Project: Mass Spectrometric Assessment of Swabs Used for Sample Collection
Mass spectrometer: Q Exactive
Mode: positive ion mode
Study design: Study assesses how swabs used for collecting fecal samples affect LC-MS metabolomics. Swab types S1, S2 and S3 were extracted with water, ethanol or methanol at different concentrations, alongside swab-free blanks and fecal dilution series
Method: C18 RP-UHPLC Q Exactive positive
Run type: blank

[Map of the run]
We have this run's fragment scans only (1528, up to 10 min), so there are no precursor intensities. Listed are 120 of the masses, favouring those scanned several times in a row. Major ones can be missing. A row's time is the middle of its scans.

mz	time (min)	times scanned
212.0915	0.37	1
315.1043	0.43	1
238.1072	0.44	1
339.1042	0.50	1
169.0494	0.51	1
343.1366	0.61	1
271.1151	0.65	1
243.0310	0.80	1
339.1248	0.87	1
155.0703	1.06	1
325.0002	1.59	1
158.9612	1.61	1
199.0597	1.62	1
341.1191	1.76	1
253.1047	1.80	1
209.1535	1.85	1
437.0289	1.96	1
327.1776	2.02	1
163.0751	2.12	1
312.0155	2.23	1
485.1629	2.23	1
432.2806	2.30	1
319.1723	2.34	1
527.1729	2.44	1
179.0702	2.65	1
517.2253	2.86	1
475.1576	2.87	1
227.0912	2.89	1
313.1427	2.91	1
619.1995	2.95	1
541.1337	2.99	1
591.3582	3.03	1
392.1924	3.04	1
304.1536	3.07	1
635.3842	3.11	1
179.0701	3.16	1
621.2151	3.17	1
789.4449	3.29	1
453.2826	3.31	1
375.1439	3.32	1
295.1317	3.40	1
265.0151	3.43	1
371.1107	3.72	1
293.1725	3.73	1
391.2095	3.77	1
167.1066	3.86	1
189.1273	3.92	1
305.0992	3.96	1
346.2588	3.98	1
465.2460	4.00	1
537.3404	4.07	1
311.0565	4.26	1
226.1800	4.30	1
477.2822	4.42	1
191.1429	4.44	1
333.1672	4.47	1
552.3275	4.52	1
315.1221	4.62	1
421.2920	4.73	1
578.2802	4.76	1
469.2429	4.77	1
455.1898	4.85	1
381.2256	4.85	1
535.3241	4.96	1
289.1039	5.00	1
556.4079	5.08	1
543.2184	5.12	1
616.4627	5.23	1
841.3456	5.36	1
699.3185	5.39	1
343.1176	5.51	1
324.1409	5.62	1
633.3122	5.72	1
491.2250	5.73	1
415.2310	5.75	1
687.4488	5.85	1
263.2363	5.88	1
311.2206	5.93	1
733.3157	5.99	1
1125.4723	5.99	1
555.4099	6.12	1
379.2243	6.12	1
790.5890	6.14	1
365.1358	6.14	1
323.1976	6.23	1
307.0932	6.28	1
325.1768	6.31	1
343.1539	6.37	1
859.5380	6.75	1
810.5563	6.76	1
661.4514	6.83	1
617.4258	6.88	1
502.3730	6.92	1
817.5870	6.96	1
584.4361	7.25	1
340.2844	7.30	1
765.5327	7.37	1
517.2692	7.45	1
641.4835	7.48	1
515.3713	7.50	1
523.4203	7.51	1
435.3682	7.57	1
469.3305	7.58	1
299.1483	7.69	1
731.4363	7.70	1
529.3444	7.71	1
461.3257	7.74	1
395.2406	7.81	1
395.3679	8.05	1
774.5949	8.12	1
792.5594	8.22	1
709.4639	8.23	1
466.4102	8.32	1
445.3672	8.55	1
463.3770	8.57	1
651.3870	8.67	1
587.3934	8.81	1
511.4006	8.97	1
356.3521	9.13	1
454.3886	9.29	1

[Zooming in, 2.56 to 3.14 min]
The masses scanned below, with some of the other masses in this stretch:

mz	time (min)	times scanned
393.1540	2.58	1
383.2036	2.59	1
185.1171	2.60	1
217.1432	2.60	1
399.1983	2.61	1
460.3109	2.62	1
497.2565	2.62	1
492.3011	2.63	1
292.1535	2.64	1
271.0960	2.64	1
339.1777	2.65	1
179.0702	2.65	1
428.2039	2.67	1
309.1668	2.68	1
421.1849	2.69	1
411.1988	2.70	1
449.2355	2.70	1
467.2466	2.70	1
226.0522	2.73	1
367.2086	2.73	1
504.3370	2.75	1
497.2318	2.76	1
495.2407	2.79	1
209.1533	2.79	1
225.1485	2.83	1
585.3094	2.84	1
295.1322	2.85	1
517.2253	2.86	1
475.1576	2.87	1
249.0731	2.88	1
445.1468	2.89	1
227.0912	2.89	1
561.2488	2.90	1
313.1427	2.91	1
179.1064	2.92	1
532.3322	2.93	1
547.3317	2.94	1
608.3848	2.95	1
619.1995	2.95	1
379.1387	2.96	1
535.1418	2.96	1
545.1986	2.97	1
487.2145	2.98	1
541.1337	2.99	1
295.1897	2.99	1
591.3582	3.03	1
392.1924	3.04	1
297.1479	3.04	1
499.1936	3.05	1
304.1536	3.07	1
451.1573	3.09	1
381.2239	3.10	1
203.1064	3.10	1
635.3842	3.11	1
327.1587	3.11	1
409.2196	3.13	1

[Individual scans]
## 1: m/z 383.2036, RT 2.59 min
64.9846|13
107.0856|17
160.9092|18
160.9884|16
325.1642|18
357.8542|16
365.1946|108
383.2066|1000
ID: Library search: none. Candidate ion formulas, none certain: C18H32NaO7+, score 0.58. If right, neutral C18H32O7, [M+Na]+. Under C18H32NaO7+: fragments: 365.1946 C18H30NaO6+, 107.0856 C8H11+. Precursor loses H2O to 365.1946.

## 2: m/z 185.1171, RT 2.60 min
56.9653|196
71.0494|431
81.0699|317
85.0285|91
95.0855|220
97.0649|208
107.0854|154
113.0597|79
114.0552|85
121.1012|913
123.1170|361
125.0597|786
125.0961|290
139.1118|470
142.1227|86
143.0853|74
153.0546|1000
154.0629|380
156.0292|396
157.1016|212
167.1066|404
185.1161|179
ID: Likely formula C10H16O3 ([M+H]+, ion C10H17O3+). Estimated probability 0.91.
Peak formulas, by exact mass:
- 185.1161 C10H17O3+ (precursor)
- 167.1066 C10H15O2+ (loss of H2O)
- 139.1118 C9H15O+ (loss of CH2O2)
- 125.0961 C8H13O+ (loss of C2H4O2)
- 125.0597 C7H9O2+ (loss of C3H8O)
- 123.1170 C9H15+ (loss of CH2O3)
- 121.1012 C9H13+ (loss of CH2O2 + H2O)
- 113.0597 C6H9O2+ (loss of C4H8O)
- 107.0854 C8H11+ (loss of C2H6O3)
- 97.0649 C6H9O+ (loss of C4H8O2)
- 95.0855 C7H11+ (loss of C3H6O3)
- 85.0285 C4H5O2+
- 81.0699 C6H9+
- 71.0494 C4H7O+

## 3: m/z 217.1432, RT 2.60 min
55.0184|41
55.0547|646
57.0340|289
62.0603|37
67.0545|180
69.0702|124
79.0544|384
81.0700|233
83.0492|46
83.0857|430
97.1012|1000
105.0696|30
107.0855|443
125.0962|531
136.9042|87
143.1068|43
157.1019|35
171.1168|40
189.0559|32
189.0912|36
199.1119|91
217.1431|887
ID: A weak lead: MG 8:0;O, C11H22O5, [M+H-H2O]+. Estimated probability 0.62.
Peak formulas, by exact mass:
- 217.1431 C11H21O4+ (precursor)
- 143.1068 C8H15O2+ (loss of C3H6O2)
- 125.0962 C8H13O+ (loss of C3H8O3)
- 107.0855 C8H11+
- 97.1012 C7H13+
- 83.0857 C6H11+
- 83.0492 C5H7O+
- 81.0700 C6H9+
- 79.0544 C6H7+
- 69.0702 C5H9+
- 67.0545 C5H7+
- 57.0340 C3H5O+
- 55.0547 C4H7+
- 55.0184 C3H3O+

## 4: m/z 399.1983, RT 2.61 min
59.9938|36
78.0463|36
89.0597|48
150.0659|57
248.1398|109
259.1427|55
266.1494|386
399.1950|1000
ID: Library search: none. No formula scored well. Fragments with one fitting formula: 89.0597 C4H9O2+.

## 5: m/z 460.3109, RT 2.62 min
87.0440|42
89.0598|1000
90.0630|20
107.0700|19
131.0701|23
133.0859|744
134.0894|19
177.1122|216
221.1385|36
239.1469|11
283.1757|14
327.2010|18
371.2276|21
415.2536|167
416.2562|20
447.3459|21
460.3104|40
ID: [M+NH4]+ of C20H42O10; best candidate, uncertain: PEG-10EO, CCOCCOCCOCCOCCOCCOCCOCCOCCOCCO. Estimated probability 0.55.
Peak formulas, by exact mass:
- 460.3104 C20H46NO10+ (precursor)
- 415.2536 C18H39O10+ (loss of C2H7N)
- 177.1122 C8H17O4+
- 133.0859 C6H13O3+
- 89.0598 C4H9O2+
- 87.0440 C4H7O2+
Candidates for C20H42O10 [M+NH4]+, with the chance of each:
- PEG-10EO, CCOCCOCCOCCOCCOCCOCCOCCOCCOCCO 0.55
- not listed 0.45

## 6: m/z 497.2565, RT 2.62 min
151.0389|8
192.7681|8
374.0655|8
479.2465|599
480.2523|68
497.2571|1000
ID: [M+Na]+ of C20H42O12; a weak lead is OCCOCCOCCOCCOCCOOCCOCCOCCOCCOCCO or something close to it. This ion alone may not settle the call. Estimated probability 0.52.
Peak formulas, by exact mass:
- 497.2571 C20H42NaO12+ (precursor)
- 479.2465 C20H40NaO11+ (loss of H2O)

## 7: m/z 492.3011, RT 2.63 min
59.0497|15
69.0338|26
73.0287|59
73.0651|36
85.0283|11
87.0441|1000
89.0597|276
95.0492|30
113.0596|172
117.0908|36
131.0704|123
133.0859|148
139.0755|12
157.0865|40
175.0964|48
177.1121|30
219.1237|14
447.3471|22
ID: Elutes with scan 6, and together they fit one molecule, C20H42O12, as [M+Na]+ there and [M+NH4]+ here. [M+NH4]+ of C20H42O12; a weak lead is OCCOCCOCCOCCOCCOOCCOCCOCCOCCOCCO or something close to it. Estimated probability 0.52.
Peak formulas, by exact mass:
- 175.0964 C8H15O4+
- 157.0865 C8H13O3+
- 133.0859 C6H13O3+
- 131.0704 C6H11O3+
- 113.0596 C6H9O2+
- 89.0597 C4H9O2+
- 87.0441 C4H7O2+
- 73.0287 C3H5O2+
Candidates for C20H42O12 [M+NH4]+, with the chance of each:
- OCCOCCOCCOCCOCCOOCCOCCOCCOCCOCCO 0.20
- not listed 0.80

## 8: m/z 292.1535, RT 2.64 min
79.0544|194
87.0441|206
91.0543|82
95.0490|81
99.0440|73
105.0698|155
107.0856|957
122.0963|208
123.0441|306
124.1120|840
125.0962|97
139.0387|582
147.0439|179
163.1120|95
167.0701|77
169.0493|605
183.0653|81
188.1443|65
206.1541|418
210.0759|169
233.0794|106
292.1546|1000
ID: Composition C16H22NO4+; not identified further. Estimated probability 0.97.
Peak formulas, by exact mass:
- 292.1546 C16H22NO4+ (precursor)
- 210.0759 C10H12NO4+ (loss of C6H10)
- 206.1541 C13H20NO+ (loss of C3H2O3)
- 188.1443 C13H18N+
- 183.0653 C9H11O4+
- 169.0493 C8H9O4+
- 167.0701 C9H11O3+
- 163.1120 C11H15O+
- 147.0439 C9H7O2+
- 139.0387 C7H7O3+
- 125.0962 C8H13O+
- 124.1120 C8H14N+
- 123.0441 C7H7O2+
- 122.0963 C8H12N+
- 107.0856 C8H11+
- 105.0698 C8H9+
- 99.0440 C5H7O2+
- 95.0490 C6H7O+
- 91.0543 C7H7+
- 87.0441 C4H7O2+
- 79.0544 C6H7+

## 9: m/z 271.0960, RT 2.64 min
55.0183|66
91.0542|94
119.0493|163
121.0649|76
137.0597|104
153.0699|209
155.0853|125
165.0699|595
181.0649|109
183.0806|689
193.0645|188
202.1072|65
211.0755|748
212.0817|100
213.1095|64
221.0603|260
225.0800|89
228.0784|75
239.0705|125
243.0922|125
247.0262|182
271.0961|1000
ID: Likely formula C16H14O4 ([M+H]+, ion C16H15O4+). Estimated probability 0.92. Likely class: Stilbenes.
Peak formulas, by exact mass:
- 271.0961 C16H15O4+ (precursor)
- 239.0705 C15H11O3+ (loss of CH4O)
- 228.0784 C14H12O3+•
- 221.0603 C15H9O2+
- 211.0755 C14H11O2+ (loss of C2H4O2)
- 193.0645 C14H9O+ (loss of C2H6O3)
- 183.0806 C13H11O+ (loss of C3H4O3)
- 181.0649 C13H9O+ (loss of C3H6O3)
- 165.0699 C13H9+
- 155.0853 C12H11+
- 153.0699 C12H9+
- 137.0597 C8H9O2+
- 121.0649 C8H9O+
- 119.0493 C8H7O+
- 91.0542 C7H7+
- 55.0183 C3H3O+
Candidates for C16H14O4 [M+H]+, with the chance of each:
- COc1cc(C=Cc2ccc(O)c(C=O)c2)ccc1O 0.12
- COc1cc(C=Cc2ccc(O)cc2)cc(C=O)c1O (in silico) 0.05
- not listed 0.83

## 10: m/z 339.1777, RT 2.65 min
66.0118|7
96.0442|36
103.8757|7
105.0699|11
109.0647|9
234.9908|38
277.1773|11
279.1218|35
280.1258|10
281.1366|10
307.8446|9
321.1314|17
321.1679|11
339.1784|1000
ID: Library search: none. No formula scored well. Precursor loses H2O to 321.1679. Fragments with one fitting formula: 105.0699 C8H9+.

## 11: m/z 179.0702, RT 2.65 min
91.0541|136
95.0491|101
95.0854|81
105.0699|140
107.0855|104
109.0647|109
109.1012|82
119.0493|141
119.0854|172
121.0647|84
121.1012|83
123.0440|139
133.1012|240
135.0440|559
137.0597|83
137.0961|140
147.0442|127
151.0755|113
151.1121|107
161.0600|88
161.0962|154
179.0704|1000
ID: Composition C10H11O3+; not identified further. Estimated probability 0.99.
Peak formulas, by exact mass:
- 179.0704 C10H11O3+ (precursor)
- 161.0600 C10H9O2+ (loss of H2O)
- 151.0755 C9H11O2+ (loss of CO)
- 147.0442 C9H7O2+ (loss of CH4O)
- 137.0597 C8H9O2+ (loss of C2H2O)
- 135.0440 C8H7O2+ (loss of C2H4O)
- 123.0440 C7H7O2+ (loss of C3H4O)
- 121.0647 C8H9O+ (loss of C2H2O2)
- 119.0493 C8H7O+ (loss of C2H4O2)
- 109.0647 C7H9O+ (loss of C3H2O2)
- 107.0855 C8H11+ (loss of C2O3)
- 105.0699 C8H9+ (loss of C2H2O3)
- 95.0854 C7H11+ (loss of C3O3)
- 95.0491 C6H7O+ (loss of C4H4O2)
- 91.0541 C7H7+ (loss of C3H4O3)

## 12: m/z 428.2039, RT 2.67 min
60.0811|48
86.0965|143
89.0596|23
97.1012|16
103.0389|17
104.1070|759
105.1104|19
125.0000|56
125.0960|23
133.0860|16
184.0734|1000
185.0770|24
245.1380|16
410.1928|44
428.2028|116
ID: Probably LPC 9:1;O2, C17H34NO9P, as [M+H]+. Estimated probability 0.78.
Peak formulas, by exact mass:
- 428.2028 C17H35NO9P+ (precursor)
- 410.1928 C17H33NO8P+ (loss of H2O)
- 184.0734 C5H15NO4P+
- 125.0000 C2H6O4P+
- 104.1070 C5H14NO+
- 86.0965 C5H12N+
- 60.0811 C3H10N+

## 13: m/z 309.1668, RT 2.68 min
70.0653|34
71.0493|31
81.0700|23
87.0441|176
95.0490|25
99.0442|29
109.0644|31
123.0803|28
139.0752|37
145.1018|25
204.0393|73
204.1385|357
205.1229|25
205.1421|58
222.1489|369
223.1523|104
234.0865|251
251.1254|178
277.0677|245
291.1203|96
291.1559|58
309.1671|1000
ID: Tentative composition C15H26NaO5+.

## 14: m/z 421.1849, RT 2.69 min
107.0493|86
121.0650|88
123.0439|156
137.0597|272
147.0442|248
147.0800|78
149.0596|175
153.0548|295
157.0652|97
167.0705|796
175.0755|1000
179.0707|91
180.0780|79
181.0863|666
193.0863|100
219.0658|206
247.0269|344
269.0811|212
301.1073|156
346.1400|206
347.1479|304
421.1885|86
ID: Likely formula C22H28O8 ([M+H]+, ion C22H29O8+). Estimated probability 0.82.
Peak formulas, by exact mass:
- 421.1885 C22H29O8+ (precursor)
- 347.1479 C19H23O6+ (loss of C3H6O2)
- 346.1400 C19H22O6+•
- 301.1073 C17H17O5+
- 219.0658 C12H11O4+
- 193.0863 C11H13O3+
- 181.0863 C10H13O3+
- 179.0707 C10H11O3+
- 175.0755 C11H11O2+
- 167.0705 C9H11O3+
- 157.0652 C11H9O+
- 153.0548 C8H9O3+
- 149.0596 C9H9O2+
- 147.0800 C10H11O+
- 147.0442 C9H7O2+
- 137.0597 C8H9O2+
- 123.0439 C7H7O2+
- 121.0650 C8H9O+
- 107.0493 C7H7O+

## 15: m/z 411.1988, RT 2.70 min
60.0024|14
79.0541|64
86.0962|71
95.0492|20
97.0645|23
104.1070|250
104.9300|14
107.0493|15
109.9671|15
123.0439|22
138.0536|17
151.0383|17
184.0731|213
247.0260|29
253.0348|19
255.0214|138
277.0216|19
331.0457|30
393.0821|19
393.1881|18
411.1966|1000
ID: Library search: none. No formula scored well. Fragments with one fitting formula: 107.0493 C7H7O+, 104.1070 C5H14NO+, 95.0492 C6H7O+, 86.0962 C5H12N+, 79.0541 C6H7+. Often a marker: 104.1070 (choline); isomers are possible.

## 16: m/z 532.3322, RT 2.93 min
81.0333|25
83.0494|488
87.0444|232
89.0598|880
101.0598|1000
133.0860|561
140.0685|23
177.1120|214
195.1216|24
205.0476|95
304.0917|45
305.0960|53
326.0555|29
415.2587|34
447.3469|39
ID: Likely formula C23H46O12 ([M+NH4]+, ion C23H50NO12+). Estimated probability 0.99.
Peak formulas, by exact mass:
- 177.1120 C8H17O4+
- 133.0860 C6H13O3+
- 101.0598 C5H9O2+
- 89.0598 C4H9O2+
- 87.0444 C4H7O2+
- 83.0494 C5H7O+

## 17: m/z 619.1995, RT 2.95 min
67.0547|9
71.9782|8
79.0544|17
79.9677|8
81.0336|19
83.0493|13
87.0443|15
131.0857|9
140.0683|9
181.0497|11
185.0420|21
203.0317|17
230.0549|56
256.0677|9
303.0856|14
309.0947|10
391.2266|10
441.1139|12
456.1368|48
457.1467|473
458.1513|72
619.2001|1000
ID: Likely formula C28H36O14 ([M+Na]+, ion C28H36NaO14+). Estimated probability 0.97.
Peak formulas, by exact mass:
- 619.2001 C28H36NaO14+ (precursor)
- 457.1467 C22H26NaO9+
- 230.0549 C11H11NaO4+•
- 185.0420 C6H10NaO5+
- 81.0336 C5H5O+
Candidates for C28H36O14 [M+Na]+, with the chance of each:
- COc1cc(C(=O)C2COC(c3cc(OC)c(OC4OC(CO)C(O)C(O)C4O)c(OC)c3)C2CO)cc(OC)c1O 0.16
- COc1cc(C=CCO)cc(OC)c1OC(CO)C(=O)c1cc(OC)c(OC2OC(CO)C(O)C(O)C2O)c(OC)c1 (in silico) 0.06
- not listed 0.78

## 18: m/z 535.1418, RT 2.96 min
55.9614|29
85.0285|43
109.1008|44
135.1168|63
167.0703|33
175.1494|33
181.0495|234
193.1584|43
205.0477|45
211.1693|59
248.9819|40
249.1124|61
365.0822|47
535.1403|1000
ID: Likely formula C23H28O13 ([M+Na]+, ion C23H28NaO13+). This scan alone may not settle the call. Estimated probability 0.70.
Peak formulas, by exact mass:
- 535.1403 C23H28NaO13+ (precursor)
- 249.1124 C14H17O4+
- 211.1693 C13H23O2+
- 205.0477 C9H10NaO4+
- 193.1584 C13H21O+
- 181.0495 C9H9O4+
- 167.0703 C9H11O3+
- 135.1168 C10H15+
- 109.1008 C8H13+
- 85.0285 C4H5O2+

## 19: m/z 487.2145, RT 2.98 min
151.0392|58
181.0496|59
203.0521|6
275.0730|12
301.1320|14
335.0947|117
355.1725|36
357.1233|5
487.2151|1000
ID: Likely formula C21H36O11 ([M+Na]+, ion C21H36NaO11+). Estimated probability 0.97.
Peak formulas, by exact mass:
- 487.2151 C21H36NaO11+ (precursor)
- 355.1725 C16H28NaO7+
- 335.0947 C11H20NaO10+
- 275.0730 C9H16NaO8+
- 203.0521 C6H12NaO6+
- 181.0496 C9H9O4+
- 151.0392 C8H7O3+

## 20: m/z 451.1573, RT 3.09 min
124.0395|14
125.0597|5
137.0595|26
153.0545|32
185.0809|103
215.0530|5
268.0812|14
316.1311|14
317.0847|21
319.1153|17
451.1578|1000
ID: Likely formula C20H28O10 ([M+Na]+, ion C20H28NaO10+). Estimated probability 0.90.
Peak formulas, by exact mass:
- 451.1578 C20H28NaO10+ (precursor)
- 319.1153 C15H20NaO6+
- 317.0847 C11H18NaO9+
- 316.1311 C18H20O5+•
- 215.0530 C7H12NaO6+
- 185.0809 C9H13O4+
- 153.0545 C8H9O3+
- 137.0595 C8H9O2+
- 125.0597 C7H9O2+

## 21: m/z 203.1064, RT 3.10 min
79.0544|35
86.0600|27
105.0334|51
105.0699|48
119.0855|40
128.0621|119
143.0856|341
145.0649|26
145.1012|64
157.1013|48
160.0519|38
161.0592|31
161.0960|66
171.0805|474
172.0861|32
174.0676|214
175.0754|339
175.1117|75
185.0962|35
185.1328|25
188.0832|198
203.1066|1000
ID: Composition C13H15O2+; not identified further. Estimated probability 1.00.
Peak formulas, by exact mass:
- 203.1066 C13H15O2+ (precursor)
- 188.0832 C12H12O2+•
- 185.0962 C13H13O+ (loss of H2O)
- 175.1117 C12H15O+ (loss of CO)
- 175.0754 C11H11O2+ (loss of C2H4)
- 174.0676 C11H10O2+•
- 171.0805 C12H11O+ (loss of CH4O)
- 161.0960 C11H13O+ (loss of C2H2O)
- 161.0592 C10H9O2+ (loss of C3H6)
- 157.1013 C12H13+ (loss of CH2O2)
- 145.1012 C11H13+ (loss of C2H2O2)
- 145.0649 C10H9O+ (loss of C3H6O)
- 143.0856 C11H11+ (loss of C2H4O2)
- 128.0621 C10H8+•
- 119.0855 C9H11+ (loss of C4H4O2)
- 105.0699 C8H9+ (loss of C5H6O2)
- 105.0334 C7H5O+ (loss of C6H10O)
- 79.0544 C6H7+

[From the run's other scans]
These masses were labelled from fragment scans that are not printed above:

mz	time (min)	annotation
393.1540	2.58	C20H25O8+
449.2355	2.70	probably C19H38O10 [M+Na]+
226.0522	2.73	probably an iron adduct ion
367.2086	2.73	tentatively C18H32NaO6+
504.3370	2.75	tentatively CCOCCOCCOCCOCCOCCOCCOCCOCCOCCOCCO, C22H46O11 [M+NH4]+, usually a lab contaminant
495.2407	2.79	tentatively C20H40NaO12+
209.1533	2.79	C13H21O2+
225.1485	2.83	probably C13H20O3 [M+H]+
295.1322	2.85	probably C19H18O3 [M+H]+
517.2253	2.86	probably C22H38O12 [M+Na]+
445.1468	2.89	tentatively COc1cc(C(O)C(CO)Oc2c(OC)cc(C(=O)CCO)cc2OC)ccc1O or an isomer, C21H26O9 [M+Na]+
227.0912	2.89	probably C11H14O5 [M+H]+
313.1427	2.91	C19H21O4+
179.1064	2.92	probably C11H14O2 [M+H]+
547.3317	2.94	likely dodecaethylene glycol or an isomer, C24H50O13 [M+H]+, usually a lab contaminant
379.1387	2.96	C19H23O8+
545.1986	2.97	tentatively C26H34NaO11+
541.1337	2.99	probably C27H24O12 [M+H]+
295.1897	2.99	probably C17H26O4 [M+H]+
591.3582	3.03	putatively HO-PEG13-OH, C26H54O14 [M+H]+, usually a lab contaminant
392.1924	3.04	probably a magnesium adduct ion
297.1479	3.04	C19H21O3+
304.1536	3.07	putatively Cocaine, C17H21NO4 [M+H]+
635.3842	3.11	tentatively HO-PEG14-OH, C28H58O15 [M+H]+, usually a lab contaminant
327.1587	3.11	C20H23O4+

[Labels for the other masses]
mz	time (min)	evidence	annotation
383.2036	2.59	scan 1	not assigned
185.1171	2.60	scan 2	probably C10H16O3 [M+H]+
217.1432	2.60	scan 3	tentatively MG 8:0;O, C11H22O5 [M+H-H2O]+
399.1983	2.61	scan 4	not assigned
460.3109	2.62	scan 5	tentatively PEG-10EO, C20H42O10 [M+NH4]+, usually a lab contaminant
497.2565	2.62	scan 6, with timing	probably [M+Na]+ of the molecule that gives 492.3011 (tentatively OCCOCCOCCOCCOCCOOCCOCCOCCOCCOCCO or an isomer), usually a lab contaminant
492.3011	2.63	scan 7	tentatively OCCOCCOCCOCCOCCOOCCOCCOCCOCCOCCO or an isomer, C20H42O12 [M+NH4]+, usually a lab contaminant
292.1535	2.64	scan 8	C16H22NO4+
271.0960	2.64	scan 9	probably C16H14O4 [M+H]+
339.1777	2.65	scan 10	not assigned
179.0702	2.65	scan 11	C10H11O3+
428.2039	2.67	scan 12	likely LPC 9:1;O2, C17H34NO9P [M+H]+
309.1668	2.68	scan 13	tentatively C15H26NaO5+
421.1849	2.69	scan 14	probably C22H28O8 [M+H]+
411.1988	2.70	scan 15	not assigned
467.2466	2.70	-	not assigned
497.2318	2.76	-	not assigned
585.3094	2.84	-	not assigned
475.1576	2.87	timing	probably [2M+Na]+ of the molecule that gives 227.0912 (C11H14O5)
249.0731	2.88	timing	probably [M+Na]+ of the molecule that gives 227.0912 (C11H14O5)
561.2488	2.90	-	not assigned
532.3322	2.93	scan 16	probably C23H46O12 [M+NH4]+
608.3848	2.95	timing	probably [M+NH4]+ of the molecule that gives 591.3582 (putatively HO-PEG13-OH), usually a lab contaminant
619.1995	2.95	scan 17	probably C28H36O14 [M+Na]+
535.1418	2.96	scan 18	probably C23H28O13 [M+Na]+
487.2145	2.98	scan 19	probably C21H36O11 [M+Na]+
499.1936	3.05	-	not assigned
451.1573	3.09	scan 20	probably C20H28O10 [M+Na]+
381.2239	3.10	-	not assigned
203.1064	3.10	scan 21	C13H15O2+
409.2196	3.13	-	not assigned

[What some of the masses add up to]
- At 2.63 min, 2 masses probably come from one molecule, tentatively OCCOCCOCCOCCOCCOOCCOCCOCCOCCOCCO or an isomer (C20H42O12), usually a lab contaminant: 492.3011 [M+NH4]+ and 497.2565 [M+Na]+.
- At 2.89 min, 3 masses probably come from one molecule, C11H14O5: 227.0912 [M+H]+, 249.0731 [M+Na]+ and 475.1576 [2M+Na]+.
- At 3.03 min, 2 masses probably come from one molecule, putatively HO-PEG13-OH (C26H54O14), usually a lab contaminant: 591.3582 [M+H]+ and 608.3848 [M+NH4]+.